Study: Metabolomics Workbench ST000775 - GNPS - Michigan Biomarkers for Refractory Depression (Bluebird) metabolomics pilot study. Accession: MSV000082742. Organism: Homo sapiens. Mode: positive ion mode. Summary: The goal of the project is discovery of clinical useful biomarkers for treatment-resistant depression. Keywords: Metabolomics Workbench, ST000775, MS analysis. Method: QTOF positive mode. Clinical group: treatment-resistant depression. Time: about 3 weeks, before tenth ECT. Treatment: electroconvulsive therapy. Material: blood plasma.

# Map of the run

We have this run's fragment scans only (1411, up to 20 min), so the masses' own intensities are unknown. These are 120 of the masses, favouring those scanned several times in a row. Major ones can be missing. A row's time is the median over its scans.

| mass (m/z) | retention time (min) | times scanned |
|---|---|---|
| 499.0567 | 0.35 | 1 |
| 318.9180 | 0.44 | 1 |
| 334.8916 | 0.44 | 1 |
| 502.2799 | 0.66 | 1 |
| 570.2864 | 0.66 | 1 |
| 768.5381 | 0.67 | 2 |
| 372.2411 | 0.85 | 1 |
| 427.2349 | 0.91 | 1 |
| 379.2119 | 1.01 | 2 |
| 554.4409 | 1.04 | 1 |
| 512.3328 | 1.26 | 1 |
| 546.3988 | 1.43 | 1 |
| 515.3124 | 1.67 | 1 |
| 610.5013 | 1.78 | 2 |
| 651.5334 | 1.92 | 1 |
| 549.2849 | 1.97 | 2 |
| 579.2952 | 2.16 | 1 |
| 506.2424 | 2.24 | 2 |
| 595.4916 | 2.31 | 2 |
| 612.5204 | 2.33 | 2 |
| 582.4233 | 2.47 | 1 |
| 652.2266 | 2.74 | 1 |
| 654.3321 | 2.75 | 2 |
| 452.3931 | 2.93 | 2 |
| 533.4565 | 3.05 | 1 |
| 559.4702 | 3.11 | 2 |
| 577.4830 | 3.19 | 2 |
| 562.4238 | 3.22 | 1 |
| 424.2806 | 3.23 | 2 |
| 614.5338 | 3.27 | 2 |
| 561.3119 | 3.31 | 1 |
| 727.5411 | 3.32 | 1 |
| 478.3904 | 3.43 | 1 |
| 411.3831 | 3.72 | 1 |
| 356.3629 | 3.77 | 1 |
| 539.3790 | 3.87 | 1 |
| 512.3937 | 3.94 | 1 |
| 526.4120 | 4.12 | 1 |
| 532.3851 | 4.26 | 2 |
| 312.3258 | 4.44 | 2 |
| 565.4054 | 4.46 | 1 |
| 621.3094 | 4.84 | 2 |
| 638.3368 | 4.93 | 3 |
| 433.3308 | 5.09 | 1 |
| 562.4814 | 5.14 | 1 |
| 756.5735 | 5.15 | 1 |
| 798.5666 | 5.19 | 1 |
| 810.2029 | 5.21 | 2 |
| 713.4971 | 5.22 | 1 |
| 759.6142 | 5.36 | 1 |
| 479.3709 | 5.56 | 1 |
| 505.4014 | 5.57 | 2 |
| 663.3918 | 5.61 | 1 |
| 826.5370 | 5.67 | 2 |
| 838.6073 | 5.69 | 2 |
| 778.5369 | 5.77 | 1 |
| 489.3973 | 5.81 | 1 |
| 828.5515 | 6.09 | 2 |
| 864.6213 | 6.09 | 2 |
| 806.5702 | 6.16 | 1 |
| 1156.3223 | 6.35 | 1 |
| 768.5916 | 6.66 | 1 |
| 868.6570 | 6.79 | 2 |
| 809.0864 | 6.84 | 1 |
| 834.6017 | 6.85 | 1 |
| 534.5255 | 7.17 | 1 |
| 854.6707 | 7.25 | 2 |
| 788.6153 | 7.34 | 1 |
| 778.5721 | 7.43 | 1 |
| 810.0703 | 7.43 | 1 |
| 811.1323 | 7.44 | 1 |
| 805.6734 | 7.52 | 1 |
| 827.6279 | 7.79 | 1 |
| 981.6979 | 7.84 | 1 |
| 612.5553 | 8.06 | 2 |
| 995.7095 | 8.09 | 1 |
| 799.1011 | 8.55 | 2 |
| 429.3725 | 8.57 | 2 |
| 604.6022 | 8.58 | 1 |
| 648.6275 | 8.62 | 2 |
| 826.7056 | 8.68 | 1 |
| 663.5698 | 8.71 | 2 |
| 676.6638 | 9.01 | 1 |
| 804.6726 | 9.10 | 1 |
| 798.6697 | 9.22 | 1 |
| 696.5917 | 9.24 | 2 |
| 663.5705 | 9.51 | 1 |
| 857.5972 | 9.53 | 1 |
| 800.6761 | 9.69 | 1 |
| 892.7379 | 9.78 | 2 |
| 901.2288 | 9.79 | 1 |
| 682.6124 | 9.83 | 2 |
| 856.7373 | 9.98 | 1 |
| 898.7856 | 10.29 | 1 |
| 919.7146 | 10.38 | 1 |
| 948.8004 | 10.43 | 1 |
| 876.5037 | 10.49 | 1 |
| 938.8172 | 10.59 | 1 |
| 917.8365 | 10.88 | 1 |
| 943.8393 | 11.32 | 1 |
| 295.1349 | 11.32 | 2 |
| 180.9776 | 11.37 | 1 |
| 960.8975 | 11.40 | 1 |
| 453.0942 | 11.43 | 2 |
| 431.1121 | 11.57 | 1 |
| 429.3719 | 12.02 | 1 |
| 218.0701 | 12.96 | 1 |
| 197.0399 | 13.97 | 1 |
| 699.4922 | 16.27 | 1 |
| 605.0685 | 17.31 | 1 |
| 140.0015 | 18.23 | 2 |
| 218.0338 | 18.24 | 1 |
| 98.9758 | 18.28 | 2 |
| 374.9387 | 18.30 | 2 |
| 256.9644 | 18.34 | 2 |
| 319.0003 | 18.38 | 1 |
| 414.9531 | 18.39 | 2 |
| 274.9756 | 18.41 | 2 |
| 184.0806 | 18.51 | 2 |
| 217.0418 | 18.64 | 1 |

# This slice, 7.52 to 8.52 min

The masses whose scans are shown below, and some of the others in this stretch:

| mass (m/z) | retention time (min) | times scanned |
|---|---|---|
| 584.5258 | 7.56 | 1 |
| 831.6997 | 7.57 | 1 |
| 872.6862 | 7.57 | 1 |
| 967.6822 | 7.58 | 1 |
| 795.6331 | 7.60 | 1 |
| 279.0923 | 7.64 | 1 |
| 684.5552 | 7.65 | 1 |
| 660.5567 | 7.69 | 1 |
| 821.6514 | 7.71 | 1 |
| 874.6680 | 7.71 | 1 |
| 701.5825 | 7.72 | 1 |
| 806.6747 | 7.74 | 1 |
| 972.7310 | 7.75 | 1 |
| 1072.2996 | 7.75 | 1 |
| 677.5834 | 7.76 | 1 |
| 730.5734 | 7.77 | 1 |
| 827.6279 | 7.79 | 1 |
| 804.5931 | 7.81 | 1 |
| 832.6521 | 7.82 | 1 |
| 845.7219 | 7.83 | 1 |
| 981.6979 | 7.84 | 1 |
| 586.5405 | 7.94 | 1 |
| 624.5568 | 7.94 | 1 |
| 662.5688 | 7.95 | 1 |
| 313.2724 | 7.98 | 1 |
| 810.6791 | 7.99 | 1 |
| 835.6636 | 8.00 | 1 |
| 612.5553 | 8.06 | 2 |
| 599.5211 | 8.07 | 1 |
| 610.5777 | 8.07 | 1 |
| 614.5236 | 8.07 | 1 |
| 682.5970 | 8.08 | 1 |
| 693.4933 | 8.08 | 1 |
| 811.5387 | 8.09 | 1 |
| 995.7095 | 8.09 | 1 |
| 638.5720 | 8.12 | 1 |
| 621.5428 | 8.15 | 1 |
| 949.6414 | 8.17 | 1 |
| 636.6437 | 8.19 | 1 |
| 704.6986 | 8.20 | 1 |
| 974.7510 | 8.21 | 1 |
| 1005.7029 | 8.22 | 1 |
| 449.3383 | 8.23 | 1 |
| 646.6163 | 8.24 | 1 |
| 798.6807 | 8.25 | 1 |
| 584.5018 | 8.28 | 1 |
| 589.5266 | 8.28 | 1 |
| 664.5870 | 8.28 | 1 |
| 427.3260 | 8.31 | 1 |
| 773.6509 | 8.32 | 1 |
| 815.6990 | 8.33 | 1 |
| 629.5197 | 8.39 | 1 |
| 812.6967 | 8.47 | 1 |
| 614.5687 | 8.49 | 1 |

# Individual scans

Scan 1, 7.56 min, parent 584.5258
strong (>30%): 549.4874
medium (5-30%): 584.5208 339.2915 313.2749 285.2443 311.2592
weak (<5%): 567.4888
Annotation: C35H70NO5+; most likely C35H66O5 as [M+NH4]+. No structure assigned. Class: Glycerolipids.

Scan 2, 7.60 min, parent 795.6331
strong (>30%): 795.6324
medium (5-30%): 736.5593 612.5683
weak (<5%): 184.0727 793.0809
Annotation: C44H89N2NaO6P+; most likely C44H89N2O6P as [M+Na]+. No structure assigned.

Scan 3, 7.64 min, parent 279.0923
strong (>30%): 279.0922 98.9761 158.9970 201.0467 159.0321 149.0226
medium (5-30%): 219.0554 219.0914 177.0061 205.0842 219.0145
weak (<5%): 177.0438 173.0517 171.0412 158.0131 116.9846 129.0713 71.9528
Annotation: Precursor loses C6H6 to 201.0467. The ion is C18H16OP+. Much of the strong signal is not assigned to this ion.

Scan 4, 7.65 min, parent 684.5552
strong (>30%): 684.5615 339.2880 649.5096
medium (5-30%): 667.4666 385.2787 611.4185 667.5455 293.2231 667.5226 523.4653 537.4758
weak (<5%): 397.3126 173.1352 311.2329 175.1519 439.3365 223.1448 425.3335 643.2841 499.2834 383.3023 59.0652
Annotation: The ion is C43H74NO5+.

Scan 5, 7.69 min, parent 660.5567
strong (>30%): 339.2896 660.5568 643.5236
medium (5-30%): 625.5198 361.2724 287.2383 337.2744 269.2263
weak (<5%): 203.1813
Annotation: DG 18:1_20:4, C41H70O5, [M+NH4]+; diacylglycerol by its class-specific fragments.

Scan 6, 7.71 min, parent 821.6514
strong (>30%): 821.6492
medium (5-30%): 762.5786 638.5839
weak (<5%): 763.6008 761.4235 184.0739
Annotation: C46H91N2NaO6P+; most likely C46H91N2O6P as [M+Na]+. No structure assigned. Class: Sphingolipids.

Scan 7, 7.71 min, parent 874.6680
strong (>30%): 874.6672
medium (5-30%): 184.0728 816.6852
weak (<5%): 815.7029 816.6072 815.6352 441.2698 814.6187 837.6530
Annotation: ether phosphatidylcholine; PC O-44:7; C52H92NO7P; [M+H]+. Only the total of carbons and double bonds is known.

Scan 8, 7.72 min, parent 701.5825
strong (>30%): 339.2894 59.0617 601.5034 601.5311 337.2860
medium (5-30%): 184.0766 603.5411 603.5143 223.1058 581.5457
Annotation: The ion is C43H77N2O5+. This ion alone may not settle the call.

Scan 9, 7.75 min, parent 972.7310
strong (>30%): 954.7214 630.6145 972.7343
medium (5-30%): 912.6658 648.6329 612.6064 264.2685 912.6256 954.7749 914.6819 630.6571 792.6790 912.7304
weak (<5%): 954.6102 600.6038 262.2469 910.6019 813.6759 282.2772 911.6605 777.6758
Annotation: [M+H]+ of C54H101NO13. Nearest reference: Hex2Cer 18:1;O2/24:1; the fit is partial.

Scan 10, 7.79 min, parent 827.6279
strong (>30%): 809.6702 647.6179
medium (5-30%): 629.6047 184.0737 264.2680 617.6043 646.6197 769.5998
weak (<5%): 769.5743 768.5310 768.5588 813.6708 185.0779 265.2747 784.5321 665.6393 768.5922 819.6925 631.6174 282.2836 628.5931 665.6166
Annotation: Best ion formula, uncertain: C46H88N2O8P+.

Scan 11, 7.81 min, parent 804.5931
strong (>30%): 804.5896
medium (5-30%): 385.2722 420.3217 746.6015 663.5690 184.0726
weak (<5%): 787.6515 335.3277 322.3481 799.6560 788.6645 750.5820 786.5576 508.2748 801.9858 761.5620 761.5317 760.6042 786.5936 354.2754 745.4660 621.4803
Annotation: The ion is C47H83NO7P+. Class: Glycerophospholipids.

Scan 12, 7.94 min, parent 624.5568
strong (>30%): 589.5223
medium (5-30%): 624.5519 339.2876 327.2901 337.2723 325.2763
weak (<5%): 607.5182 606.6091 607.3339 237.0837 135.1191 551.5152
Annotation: Fragments are those of a diacylglycerol. Mass fits DG 35:2, C38H70O5, as [M+NH4]+.

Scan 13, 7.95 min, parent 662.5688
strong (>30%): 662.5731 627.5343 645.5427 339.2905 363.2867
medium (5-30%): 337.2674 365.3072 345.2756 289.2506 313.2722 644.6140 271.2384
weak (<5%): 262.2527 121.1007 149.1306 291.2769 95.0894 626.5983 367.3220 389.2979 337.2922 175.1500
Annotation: C41H76NO5+; most likely C41H72O5 as [M+NH4]+. No structure assigned.

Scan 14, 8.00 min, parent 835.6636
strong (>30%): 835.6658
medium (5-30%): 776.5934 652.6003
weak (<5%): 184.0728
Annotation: Lipid SM 42:2;O2 (C47H93N2O6P, [M+Na]+); chains and positions are not fixed.

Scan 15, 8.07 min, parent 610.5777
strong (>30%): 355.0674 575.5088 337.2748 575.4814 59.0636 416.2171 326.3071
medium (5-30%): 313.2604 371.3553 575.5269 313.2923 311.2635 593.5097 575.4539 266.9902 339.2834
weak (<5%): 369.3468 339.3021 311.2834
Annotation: Best ion formula, uncertain: C38H76NO4+.

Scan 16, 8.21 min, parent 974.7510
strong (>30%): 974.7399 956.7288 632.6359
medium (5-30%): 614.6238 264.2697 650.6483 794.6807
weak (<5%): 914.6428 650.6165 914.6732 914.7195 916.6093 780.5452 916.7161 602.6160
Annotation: Tentative: Hex2Cer 18:1;O2/24:0 (C54H103NO13, [M+H]+). (dihexosylceramide)

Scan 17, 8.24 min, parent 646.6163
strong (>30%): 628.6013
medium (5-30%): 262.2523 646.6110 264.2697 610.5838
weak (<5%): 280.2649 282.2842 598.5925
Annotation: Lipid Cer 42:3;O2 (C42H79NO3, [M+H]+); chains and positions are not fixed.

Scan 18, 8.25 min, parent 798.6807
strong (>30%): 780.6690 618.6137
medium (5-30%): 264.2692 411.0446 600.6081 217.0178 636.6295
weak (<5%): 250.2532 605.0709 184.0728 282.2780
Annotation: C47H92NO8+; most likely C47H91NO8 as [M+H]+. No structure assigned. Class: Sphingolipids.

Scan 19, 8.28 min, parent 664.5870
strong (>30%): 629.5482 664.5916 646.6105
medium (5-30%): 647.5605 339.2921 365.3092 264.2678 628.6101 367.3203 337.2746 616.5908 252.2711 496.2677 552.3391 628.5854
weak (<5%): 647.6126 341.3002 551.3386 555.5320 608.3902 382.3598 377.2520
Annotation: The ion is C41H78NO5+. Class: Glycerolipids.

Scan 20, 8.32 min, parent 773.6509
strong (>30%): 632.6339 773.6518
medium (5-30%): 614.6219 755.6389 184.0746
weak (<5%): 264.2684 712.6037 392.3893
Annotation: The ion is C44H90N2O6P+. Class: Organic phosphoric acids and derivatives.

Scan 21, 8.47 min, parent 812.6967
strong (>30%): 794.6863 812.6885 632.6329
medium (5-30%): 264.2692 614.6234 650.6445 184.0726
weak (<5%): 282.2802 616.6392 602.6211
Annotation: C48H94NO8+; most likely C48H93NO8 as [M+H]+. No structure assigned.

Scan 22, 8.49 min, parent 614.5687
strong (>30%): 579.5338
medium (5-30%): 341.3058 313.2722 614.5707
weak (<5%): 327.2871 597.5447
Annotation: Best ion formula, uncertain: C37H76NO5+.

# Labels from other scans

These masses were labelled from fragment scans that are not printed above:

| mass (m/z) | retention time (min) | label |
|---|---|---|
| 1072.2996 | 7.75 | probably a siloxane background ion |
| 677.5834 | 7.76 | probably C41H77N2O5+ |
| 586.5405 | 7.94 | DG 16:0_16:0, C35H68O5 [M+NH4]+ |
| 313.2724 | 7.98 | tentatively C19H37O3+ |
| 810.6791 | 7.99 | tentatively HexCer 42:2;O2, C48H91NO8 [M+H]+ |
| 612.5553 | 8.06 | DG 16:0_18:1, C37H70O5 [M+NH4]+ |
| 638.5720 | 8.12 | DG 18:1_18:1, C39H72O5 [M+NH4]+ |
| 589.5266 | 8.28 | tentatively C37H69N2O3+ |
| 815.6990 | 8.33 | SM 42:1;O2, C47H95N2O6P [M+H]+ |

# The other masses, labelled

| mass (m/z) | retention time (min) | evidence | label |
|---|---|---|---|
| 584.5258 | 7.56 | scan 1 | probably C35H66O5 [M+NH4]+ |
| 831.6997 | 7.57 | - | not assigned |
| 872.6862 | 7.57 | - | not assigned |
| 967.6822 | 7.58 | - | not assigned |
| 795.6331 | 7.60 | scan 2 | probably C44H89N2O6P [M+Na]+ |
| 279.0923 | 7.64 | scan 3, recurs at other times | probably C18H16OP+ (the spectrum may be mixed) (perhaps background, or a peak's tail) |
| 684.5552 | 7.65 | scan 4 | probably C43H74NO5+ |
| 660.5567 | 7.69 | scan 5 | DG 18:1_20:4, C41H70O5 [M+NH4]+ |
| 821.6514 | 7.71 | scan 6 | probably C46H91N2O6P [M+Na]+ |
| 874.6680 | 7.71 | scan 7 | PC O-44:7, C52H92NO7P [M+H]+ |
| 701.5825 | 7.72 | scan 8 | probably C43H77N2O5+ |
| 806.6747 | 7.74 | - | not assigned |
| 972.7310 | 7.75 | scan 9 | tentatively Hex2Cer 18:1;O2/24:1 or an isomer, C54H101NO13 [M+H]+ |
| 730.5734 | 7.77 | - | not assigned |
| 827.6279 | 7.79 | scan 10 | tentatively C46H88N2O8P+ |
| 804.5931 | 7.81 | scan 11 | C47H83NO7P+ |
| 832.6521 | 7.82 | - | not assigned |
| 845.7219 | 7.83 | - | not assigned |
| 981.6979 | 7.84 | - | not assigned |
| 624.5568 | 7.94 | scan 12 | DG 35:2, C38H70O5 [M+NH4]+ |
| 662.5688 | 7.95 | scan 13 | probably C41H72O5 [M+NH4]+ |
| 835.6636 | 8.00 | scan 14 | SM 42:2;O2, C47H93N2O6P [M+Na]+ |
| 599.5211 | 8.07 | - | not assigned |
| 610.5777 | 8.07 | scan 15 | tentatively C38H76NO4+ |
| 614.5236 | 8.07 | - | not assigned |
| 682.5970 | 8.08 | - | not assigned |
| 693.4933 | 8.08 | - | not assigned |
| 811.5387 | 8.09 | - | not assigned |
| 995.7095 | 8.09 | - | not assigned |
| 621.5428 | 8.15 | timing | probably [M+H]+ of the molecule that gives 638.5720 (DG 18:1_18:1) |
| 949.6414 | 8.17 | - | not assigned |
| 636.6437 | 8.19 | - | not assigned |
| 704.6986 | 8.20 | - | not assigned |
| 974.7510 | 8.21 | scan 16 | tentatively Hex2Cer 18:1;O2/24:0 or an isomer, C54H103NO13 [M+H]+ |
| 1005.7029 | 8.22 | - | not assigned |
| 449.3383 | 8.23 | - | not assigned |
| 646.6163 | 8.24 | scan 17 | Cer 42:3;O2, C42H79NO3 [M+H]+ |
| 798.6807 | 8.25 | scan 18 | probably C47H91NO8 [M+H]+ |
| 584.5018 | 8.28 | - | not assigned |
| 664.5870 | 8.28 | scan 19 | C41H78NO5+ |
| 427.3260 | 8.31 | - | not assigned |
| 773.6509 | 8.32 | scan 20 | C44H90N2O6P+ |
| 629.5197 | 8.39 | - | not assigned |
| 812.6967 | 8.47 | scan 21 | probably C48H93NO8 [M+H]+ |
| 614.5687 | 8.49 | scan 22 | tentatively C37H76NO5+ |

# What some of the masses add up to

- At 8.12 min, 2 masses probably come from one molecule, DG 18:1_18:1 (C39H72O5): 638.5720 [M+NH4]+ and 621.5428 [M+H]+.